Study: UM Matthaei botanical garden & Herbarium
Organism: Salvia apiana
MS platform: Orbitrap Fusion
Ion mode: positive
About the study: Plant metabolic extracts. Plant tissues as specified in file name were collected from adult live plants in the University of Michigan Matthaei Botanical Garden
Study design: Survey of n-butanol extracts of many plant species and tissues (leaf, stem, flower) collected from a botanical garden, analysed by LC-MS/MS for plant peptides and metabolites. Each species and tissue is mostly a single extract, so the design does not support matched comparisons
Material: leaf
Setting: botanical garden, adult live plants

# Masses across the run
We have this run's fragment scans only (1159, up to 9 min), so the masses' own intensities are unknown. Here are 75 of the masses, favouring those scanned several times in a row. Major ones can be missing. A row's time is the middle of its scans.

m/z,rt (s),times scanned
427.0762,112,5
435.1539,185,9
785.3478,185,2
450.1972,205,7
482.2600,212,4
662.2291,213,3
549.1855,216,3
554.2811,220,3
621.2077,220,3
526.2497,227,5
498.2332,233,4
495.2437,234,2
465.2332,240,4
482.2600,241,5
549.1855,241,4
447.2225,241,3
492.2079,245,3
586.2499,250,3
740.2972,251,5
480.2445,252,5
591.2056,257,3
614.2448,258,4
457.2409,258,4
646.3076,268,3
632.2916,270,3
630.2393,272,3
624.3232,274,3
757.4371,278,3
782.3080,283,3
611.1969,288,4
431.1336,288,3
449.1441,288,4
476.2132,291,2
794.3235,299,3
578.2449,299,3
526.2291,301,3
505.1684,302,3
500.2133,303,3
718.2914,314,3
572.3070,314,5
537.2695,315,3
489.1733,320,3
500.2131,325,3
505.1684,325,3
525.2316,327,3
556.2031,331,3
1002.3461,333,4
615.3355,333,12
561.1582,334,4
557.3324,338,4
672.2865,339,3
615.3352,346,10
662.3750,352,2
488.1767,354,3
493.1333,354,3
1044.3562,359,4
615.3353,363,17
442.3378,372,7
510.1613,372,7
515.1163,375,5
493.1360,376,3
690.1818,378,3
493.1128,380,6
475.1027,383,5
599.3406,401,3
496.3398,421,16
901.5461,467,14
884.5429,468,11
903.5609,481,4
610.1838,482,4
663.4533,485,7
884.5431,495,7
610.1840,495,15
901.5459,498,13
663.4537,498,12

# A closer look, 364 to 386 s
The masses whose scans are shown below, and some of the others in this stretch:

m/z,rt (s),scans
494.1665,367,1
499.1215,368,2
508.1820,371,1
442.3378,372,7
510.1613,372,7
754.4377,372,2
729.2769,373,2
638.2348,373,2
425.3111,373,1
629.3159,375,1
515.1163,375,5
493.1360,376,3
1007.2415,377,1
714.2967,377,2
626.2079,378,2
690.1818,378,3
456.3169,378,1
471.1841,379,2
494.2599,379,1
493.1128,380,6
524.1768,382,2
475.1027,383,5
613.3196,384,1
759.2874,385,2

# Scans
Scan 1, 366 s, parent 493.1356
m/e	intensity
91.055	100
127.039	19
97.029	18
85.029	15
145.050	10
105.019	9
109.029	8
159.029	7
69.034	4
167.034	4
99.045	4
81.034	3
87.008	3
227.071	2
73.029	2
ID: The ion is C23H25O12+.
Peak assignments:
159.029 C6H7O5+
145.050 C6H9O4+
127.039 C6H7O3+
109.029 C6H5O2+
105.019 C3H5O4+
97.029 C5H5O2+
91.055 C7H7+
85.029 C4H5O2+
69.034 C4H5O+

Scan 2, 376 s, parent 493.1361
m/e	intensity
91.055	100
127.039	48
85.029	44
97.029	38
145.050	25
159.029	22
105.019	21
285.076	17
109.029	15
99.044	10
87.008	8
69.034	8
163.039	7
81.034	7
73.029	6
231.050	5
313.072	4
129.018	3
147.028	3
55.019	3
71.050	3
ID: The ion is C23H25O12+.
Peak assignments:
285.076 C16H13O5+
231.050 C9H11O7+
163.039 C9H7O3+
159.029 C6H7O5+
145.050 C6H9O4+
127.039 C6H7O3+
109.029 C6H5O2+
105.019 C3H5O4+
99.044 C5H7O2+
97.029 C5H5O2+
91.055 C7H7+
87.008 C3H3O3+
85.029 C4H5O2+
81.034 C5H5O+
73.029 C3H5O2+
69.034 C4H5O+

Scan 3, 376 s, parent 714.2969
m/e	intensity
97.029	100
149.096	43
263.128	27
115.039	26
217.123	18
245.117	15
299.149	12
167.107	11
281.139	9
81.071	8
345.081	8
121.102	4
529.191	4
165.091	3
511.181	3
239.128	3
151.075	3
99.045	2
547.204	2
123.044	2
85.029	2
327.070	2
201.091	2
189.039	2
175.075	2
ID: Likely formula C33H44O16 ([M+NH4]+, ion C33H48NO16+).
Peak assignments:
529.191 C24H33O13+
345.081 C14H17O10+
299.149 C15H23O6+
281.139 C15H21O5+
263.128 C15H19O4+
245.117 C15H17O3+
217.123 C14H17O2+
167.107 C10H15O2+
149.096 C10H13O+
121.102 C9H13+
115.039 C5H7O3+
97.029 C5H5O2+
81.071 C6H9+

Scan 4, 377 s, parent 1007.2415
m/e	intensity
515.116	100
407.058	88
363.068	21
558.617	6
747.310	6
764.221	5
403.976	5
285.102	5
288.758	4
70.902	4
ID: Likely formula C23H24O12 ([2M+Na]+, ion C46H48NaO24+). This ion alone may not settle the call.
Peak assignments:
407.058 C16H16NaO11+
363.068 C15H16NaO9+

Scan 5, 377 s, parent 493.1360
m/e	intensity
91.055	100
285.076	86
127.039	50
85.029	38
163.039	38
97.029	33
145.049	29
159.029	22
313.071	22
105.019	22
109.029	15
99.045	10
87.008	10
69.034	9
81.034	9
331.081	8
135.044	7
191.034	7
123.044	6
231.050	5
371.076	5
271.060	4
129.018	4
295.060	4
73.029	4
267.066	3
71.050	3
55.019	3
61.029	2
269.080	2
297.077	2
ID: The ion is C23H25O12+.
Peak assignments:
371.076 C19H15O8+
331.081 C17H15O7+
313.071 C17H13O6+
285.076 C16H13O5+
271.060 C15H11O5+
231.050 C9H11O7+
191.034 C10H7O4+
163.039 C9H7O3+
159.029 C6H7O5+
145.049 C6H9O4+
135.044 C8H7O2+
127.039 C6H7O3+
123.044 C7H7O2+
109.029 C6H5O2+
105.019 C3H5O4+
99.045 C5H7O2+
97.029 C5H5O2+
91.055 C7H7+
87.008 C3H3O3+
85.029 C4H5O2+
81.034 C5H5O+
69.034 C4H5O+

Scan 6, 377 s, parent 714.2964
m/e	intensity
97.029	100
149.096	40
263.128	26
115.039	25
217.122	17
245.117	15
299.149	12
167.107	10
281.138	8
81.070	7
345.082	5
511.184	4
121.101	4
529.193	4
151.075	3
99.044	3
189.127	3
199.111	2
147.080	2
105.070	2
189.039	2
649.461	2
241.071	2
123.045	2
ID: Likely formula C33H44O16 ([M+NH4]+, ion C33H48NO16+).
Peak assignments:
511.184 C24H31O12+
345.082 C14H17O10+
299.149 C15H23O6+
281.138 C15H21O5+
263.128 C15H19O4+
245.117 C15H17O3+
217.122 C14H17O2+
167.107 C10H15O2+
149.096 C10H13O+
121.101 C9H13+
115.039 C5H7O3+
97.029 C5H5O2+
81.070 C6H9+

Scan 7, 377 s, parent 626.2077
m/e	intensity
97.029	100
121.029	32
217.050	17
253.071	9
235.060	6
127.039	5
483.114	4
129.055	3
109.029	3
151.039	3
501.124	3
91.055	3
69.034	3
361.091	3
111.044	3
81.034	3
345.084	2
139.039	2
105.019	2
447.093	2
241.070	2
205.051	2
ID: Likely formula C28H32O15 ([M+NH4]+, ion C28H36NO15+).
Possible structures for C28H32O15 [M+NH4]+ (probability):
O=C(O)CC(=O)OCC1OC(OCc2ccccc2)C(OC2OCC(O)(COC(=O)c3ccc(O)cc3)C2O)C(O)C1O (in silico): 0.15
none of these: 0.85
Peak assignments:
483.114 C21H23O13+
253.071 C12H13O6+
235.060 C12H11O5+
217.050 C12H9O4+
127.039 C6H7O3+
121.029 C7H5O2+
97.029 C5H5O2+

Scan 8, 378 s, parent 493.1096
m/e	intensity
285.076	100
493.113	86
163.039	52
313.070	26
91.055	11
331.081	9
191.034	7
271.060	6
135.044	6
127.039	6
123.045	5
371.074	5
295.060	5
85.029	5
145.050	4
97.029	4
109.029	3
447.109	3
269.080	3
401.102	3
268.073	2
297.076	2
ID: Ion formula probably C26H21O10+.
Possible structures for C26H20O10 [M+H]+ (probability):
Salvianolic acid C, O=C(C=Cc1ccc(O)c2oc(-c3ccc(O)c(O)c3)cc12)OC(Cc1ccc(O)c(O)c1)C(=O)O: 0.05
O=C(O)C=Cc1ccc(OC2Oc3ccc(C=CC(=O)O)cc3OC2c2ccc(O)c(O)c2)c(O)c1: 0.04
O=C(C=Cc1ccc2c(c1)OC(c1ccc(O)c(O)c1)C(C(=O)O)O2)OC=Cc1ccc(O)c(O)c1: 0.04
O=C(C=Cc1ccc2c(c1)OC(C(=O)O)C(c1ccc(O)c(O)c1)O2)OC=Cc1ccc(O)c(O)c1: 0.03
O=C(O)C=Cc1ccc2c(c1)OC(c1ccc(O)c(O)c1)C(c1cc(O)c(O)cc1C=CC(=O)O)O2: 0.03
none of these: 0.81
Peak assignments:
493.113 C26H21O10+ precursor
331.081 C17H15O7+
313.070 C17H13O6+
295.060 C17H11O5+
285.076 C16H13O5+
271.060 C15H11O5+
191.034 C10H7O4+
163.039 C9H7O3+
135.044 C8H7O2+
127.039 C6H7O3+
123.045 C7H7O2+
91.055 C7H7+
85.029 C4H5O2+

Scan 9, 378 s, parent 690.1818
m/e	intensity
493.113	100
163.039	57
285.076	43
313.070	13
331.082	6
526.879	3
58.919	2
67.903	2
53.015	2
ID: Formula candidates: C35H32NO14+ 0.57. If C35H32NO14+: fragment formulas: 493.113 C26H21O10+, 331.082 C17H15O7+, 313.070 C17H13O6+, 285.076 C16H13O5+, 163.039 C9H7O3+.

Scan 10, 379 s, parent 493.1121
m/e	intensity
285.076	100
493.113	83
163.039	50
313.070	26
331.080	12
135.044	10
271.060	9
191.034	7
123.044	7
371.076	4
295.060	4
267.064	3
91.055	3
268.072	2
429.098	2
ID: Ion formula probably C26H21O10+.
Possible structures for C26H20O10 [M+H]+ (probability):
Salvianolic acid C, O=C(C=Cc1ccc(O)c2oc(-c3ccc(O)c(O)c3)cc12)OC(Cc1ccc(O)c(O)c1)C(=O)O: 0.05
O=C(O)C=Cc1ccc(OC2Oc3ccc(C=CC(=O)O)cc3OC2c2ccc(O)c(O)c2)c(O)c1: 0.04
O=C(C=Cc1ccc2c(c1)OC(c1ccc(O)c(O)c1)C(C(=O)O)O2)OC=Cc1ccc(O)c(O)c1: 0.04
O=C(C=Cc1ccc2c(c1)OC(C(=O)O)C(c1ccc(O)c(O)c1)O2)OC=Cc1ccc(O)c(O)c1: 0.03
O=C(O)C=Cc1ccc2c(c1)OC(c1ccc(O)c(O)c1)C(c1cc(O)c(O)cc1C=CC(=O)O)O2: 0.03
none of these: 0.81
Peak assignments:
493.113 C26H21O10+ precursor
371.076 C19H15O8+
331.080 C17H15O7+
313.070 C17H13O6+
285.076 C16H13O5+
271.060 C15H11O5+
191.034 C10H7O4+
163.039 C9H7O3+
135.044 C8H7O2+
123.044 C7H7O2+

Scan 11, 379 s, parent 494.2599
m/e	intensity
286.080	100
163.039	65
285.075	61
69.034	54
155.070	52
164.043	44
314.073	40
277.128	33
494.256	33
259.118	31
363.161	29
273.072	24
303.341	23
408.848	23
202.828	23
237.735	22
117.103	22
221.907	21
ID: Ion formula probably C22H40NO11+. This ion alone may not settle the call.

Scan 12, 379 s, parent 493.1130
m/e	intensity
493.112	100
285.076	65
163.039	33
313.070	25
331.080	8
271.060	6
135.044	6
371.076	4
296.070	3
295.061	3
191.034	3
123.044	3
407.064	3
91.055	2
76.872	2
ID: Ion formula probably C26H21O10+.
Possible structures for C26H20O10 [M+H]+ (probability):
Salvianolic acid C, O=C(C=Cc1ccc(O)c2oc(-c3ccc(O)c(O)c3)cc12)OC(Cc1ccc(O)c(O)c1)C(=O)O: 0.05
O=C(O)C=Cc1ccc(OC2Oc3ccc(C=CC(=O)O)cc3OC2c2ccc(O)c(O)c2)c(O)c1: 0.04
O=C(C=Cc1ccc2c(c1)OC(c1ccc(O)c(O)c1)C(C(=O)O)O2)OC=Cc1ccc(O)c(O)c1: 0.04
O=C(C=Cc1ccc2c(c1)OC(C(=O)O)C(c1ccc(O)c(O)c1)O2)OC=Cc1ccc(O)c(O)c1: 0.03
O=C(O)C=Cc1ccc2c(c1)OC(c1ccc(O)c(O)c1)C(c1cc(O)c(O)cc1C=CC(=O)O)O2: 0.03
none of these: 0.81
Peak assignments:
493.112 C26H21O10+ precursor
371.076 C19H15O8+
331.080 C17H15O7+
313.070 C17H13O6+
295.061 C17H11O5+
285.076 C16H13O5+
271.060 C15H11O5+
191.034 C10H7O4+
163.039 C9H7O3+
135.044 C8H7O2+
123.044 C7H7O2+

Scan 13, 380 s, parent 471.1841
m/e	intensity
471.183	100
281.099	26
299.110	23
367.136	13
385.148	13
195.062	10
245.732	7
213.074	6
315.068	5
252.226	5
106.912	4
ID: [M+Na]+ of C20H32O11, probably CC(O)CC(=O)OC(C)CC(=O)OC(C)CC(=O)OC(C)CC(=O)OC(C)CC(=O)O. Class: Carboxylic acids and derivatives.
Possible structures for C20H32O11 [M+Na]+ (probability):
CC(O)CC(=O)OC(C)CC(=O)OC(C)CC(=O)OC(C)CC(=O)OC(C)CC(=O)O: 0.77
none of these: 0.23
Peak assignments:
471.183 C20H32NaO11+ precursor
367.136 C16H24NaO8+
315.068 C11H16NaO9+
299.110 C12H20NaO7+
281.099 C12H18NaO6+
213.074 C8H14NaO5+
195.062 C8H12NaO4+

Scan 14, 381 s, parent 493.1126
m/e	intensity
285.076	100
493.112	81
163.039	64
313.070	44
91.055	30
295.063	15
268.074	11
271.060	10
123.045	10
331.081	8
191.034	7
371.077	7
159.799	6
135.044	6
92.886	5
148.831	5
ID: Ion formula probably C26H21O10+.
Possible structures for C26H20O10 [M+H]+ (probability):
Salvianolic acid C, O=C(C=Cc1ccc(O)c2oc(-c3ccc(O)c(O)c3)cc12)OC(Cc1ccc(O)c(O)c1)C(=O)O: 0.05
O=C(O)C=Cc1ccc(OC2Oc3ccc(C=CC(=O)O)cc3OC2c2ccc(O)c(O)c2)c(O)c1: 0.04
O=C(C=Cc1ccc2c(c1)OC(c1ccc(O)c(O)c1)C(C(=O)O)O2)OC=Cc1ccc(O)c(O)c1: 0.04
O=C(C=Cc1ccc2c(c1)OC(C(=O)O)C(c1ccc(O)c(O)c1)O2)OC=Cc1ccc(O)c(O)c1: 0.03
O=C(O)C=Cc1ccc2c(c1)OC(c1ccc(O)c(O)c1)C(c1cc(O)c(O)cc1C=CC(=O)O)O2: 0.03
none of these: 0.81
Peak assignments:
493.112 C26H21O10+ precursor
371.077 C19H15O8+
331.081 C17H15O7+
313.070 C17H13O6+
285.076 C16H13O5+
271.060 C15H11O5+
268.074 C16H12O4+•
191.034 C10H7O4+
163.039 C9H7O3+
135.044 C8H7O2+
123.045 C7H7O2+
91.055 C7H7+

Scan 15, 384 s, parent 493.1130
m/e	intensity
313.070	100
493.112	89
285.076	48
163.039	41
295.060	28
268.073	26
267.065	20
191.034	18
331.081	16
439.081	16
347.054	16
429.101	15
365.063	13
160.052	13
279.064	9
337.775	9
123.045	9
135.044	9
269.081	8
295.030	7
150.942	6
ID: Ion formula probably C26H21O10+.
Possible structures for C26H20O10 [M+H]+ (probability):
Salvianolic acid C, O=C(C=Cc1ccc(O)c2oc(-c3ccc(O)c(O)c3)cc12)OC(Cc1ccc(O)c(O)c1)C(=O)O: 0.05
O=C(O)C=Cc1ccc(OC2Oc3ccc(C=CC(=O)O)cc3OC2c2ccc(O)c(O)c2)c(O)c1: 0.04
O=C(C=Cc1ccc2c(c1)OC(c1ccc(O)c(O)c1)C(C(=O)O)O2)OC=Cc1ccc(O)c(O)c1: 0.04
O=C(C=Cc1ccc2c(c1)OC(C(=O)O)C(c1ccc(O)c(O)c1)O2)OC=Cc1ccc(O)c(O)c1: 0.03
O=C(O)C=Cc1ccc2c(c1)OC(c1ccc(O)c(O)c1)C(c1cc(O)c(O)cc1C=CC(=O)O)O2: 0.03
none of these: 0.81
Peak assignments:
493.112 C26H21O10+ precursor
439.081 C26H15O7+ (loss of 3 H2O)
347.054 C20H11O6+
331.081 C17H15O7+
313.070 C17H13O6+
295.060 C17H11O5+
285.076 C16H13O5+
279.064 C17H11O4+
269.081 C16H13O4+
268.073 C16H12O4+•
267.065 C16H11O4+
191.034 C10H7O4+
163.039 C9H7O3+
160.052 C10H8O2+•
135.044 C8H7O2+
123.045 C7H7O2+

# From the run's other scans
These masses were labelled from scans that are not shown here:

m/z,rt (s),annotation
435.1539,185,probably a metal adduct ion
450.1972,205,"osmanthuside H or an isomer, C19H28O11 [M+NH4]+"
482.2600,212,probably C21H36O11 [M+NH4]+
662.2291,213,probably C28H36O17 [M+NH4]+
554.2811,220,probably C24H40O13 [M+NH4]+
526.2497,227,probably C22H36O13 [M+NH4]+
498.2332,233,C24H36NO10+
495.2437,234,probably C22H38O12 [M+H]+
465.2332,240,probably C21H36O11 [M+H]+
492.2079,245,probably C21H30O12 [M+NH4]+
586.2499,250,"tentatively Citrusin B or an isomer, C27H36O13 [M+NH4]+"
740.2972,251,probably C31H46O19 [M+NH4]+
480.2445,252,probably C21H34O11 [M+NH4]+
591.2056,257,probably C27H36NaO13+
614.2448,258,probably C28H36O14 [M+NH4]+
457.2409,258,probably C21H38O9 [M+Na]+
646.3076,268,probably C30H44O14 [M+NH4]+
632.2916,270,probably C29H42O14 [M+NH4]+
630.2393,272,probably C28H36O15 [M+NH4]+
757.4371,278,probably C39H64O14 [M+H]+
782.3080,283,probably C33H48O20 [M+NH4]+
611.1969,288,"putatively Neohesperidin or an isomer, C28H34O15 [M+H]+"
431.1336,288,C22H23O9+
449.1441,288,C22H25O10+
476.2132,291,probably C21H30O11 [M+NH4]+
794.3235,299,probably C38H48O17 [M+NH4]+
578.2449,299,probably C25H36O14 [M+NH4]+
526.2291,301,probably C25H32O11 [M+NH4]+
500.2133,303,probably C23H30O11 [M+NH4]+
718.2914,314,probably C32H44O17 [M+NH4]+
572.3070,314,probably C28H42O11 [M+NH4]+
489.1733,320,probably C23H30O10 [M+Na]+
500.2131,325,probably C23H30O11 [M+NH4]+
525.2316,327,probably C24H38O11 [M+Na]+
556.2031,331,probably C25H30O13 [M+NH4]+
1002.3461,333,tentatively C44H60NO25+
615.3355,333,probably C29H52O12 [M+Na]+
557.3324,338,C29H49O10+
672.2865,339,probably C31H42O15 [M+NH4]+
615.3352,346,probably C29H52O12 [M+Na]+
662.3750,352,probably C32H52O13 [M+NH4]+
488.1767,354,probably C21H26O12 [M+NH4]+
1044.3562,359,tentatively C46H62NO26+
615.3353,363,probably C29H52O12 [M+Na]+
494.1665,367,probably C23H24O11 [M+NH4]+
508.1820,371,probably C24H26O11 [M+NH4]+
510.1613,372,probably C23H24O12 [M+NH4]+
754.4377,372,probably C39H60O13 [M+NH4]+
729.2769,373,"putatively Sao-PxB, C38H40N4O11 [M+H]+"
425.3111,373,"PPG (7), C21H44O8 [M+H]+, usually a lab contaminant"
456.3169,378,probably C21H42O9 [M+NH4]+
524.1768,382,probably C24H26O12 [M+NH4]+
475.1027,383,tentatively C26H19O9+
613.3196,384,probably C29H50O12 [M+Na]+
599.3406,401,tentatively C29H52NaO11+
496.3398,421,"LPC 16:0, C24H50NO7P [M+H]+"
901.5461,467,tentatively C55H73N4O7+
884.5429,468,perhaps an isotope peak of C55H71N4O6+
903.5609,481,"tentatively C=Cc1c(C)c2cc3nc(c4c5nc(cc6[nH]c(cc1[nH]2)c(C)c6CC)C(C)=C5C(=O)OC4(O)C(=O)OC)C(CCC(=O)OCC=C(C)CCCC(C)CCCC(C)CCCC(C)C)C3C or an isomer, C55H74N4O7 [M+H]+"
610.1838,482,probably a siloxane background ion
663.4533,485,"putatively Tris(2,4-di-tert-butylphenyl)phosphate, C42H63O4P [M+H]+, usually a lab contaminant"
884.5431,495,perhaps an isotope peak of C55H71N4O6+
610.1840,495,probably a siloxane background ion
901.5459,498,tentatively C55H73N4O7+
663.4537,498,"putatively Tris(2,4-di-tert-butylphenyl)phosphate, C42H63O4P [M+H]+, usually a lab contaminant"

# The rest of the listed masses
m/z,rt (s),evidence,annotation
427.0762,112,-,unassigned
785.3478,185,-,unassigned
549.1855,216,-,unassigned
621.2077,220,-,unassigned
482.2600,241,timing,probably [M+NH4]+ of the molecule that gives 465.2332 (C21H36O11)
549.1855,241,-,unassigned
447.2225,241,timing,probably [M+H-H2O]+ of the molecule that gives 465.2332 (C21H36O11)
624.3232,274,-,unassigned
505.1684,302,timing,probably [M+Na]+ of the molecule that gives 500.2133 (C23H30O11)
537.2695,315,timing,probably [M+H-H2O]+ of the molecule that gives 572.3070 (C28H42O11)
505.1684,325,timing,probably [M+Na]+ of the molecule that gives 500.2131 (C23H30O11)
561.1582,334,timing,probably [M+Na]+ of the molecule that gives 556.2031 (C25H30O13)
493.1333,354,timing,probably [M+Na]+ of the molecule that gives 488.1767 (C21H26O12)
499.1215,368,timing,probably [M+Na]+ of the molecule that gives 494.1665 (C23H24O11)
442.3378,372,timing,"probably [M+NH4]+ of the molecule that gives 425.3111 (PPG (7)), usually a lab contaminant"
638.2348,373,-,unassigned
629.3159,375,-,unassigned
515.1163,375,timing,probably [M+Na]+ of the molecule that gives 510.1613 (C23H24O12)
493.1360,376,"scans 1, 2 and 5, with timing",probably [M+H]+ of the molecule that gives 510.1613 (C23H24O12)
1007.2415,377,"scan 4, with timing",probably [2M+Na]+ of the molecule that gives 510.1613 (C23H24O12)
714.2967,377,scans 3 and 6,probably C33H44O16 [M+NH4]+
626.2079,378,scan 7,probably C28H32O15 [M+NH4]+
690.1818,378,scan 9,unassigned
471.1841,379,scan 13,"likely CC(O)CC(=O)OC(C)CC(=O)OC(C)CC(=O)OC(C)CC(=O)OC(C)CC(=O)O, C20H32O11 [M+Na]+"
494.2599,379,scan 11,tentatively C22H40NO11+
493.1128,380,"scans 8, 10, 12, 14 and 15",tentatively C26H21O10+
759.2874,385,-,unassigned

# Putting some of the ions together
- At 240 s, 3 masses probably come from one molecule, C21H36O11: 465.2332 [M+H]+, 482.2600 [M+NH4]+ and 447.2225 [M+H-H2O]+.
- At 303 s, 2 masses probably come from one molecule, C23H30O11: 500.2133 [M+NH4]+ and 505.1684 [M+Na]+.
- At 314 s, 2 masses probably come from one molecule, C28H42O11: 572.3070 [M+NH4]+ and 537.2695 [M+H-H2O]+.
- At 325 s, 2 masses probably come from one molecule, C23H30O11: 500.2131 [M+NH4]+ and 505.1684 [M+Na]+.
- At 331 s, 2 masses probably come from one molecule, C25H30O13: 556.2031 [M+NH4]+ and 561.1582 [M+Na]+.
- At 354 s, 2 masses probably come from one molecule, C21H26O12: 488.1767 [M+NH4]+ and 493.1333 [M+Na]+.
- At 367 s, 2 masses probably come from one molecule, C23H24O11: 494.1665 [M+NH4]+ and 499.1215 [M+Na]+.
- At 372 s, 4 masses probably come from one molecule, C23H24O12: 510.1613 [M+NH4]+, 493.1360 [M+H]+, 515.1163 [M+Na]+ and 1007.2415 [2M+Na]+.
- At 373 s, 2 masses probably come from one molecule, PPG (7) (C21H44O8), usually a lab contaminant: 425.3111 [M+H]+ and 442.3378 [M+NH4]+.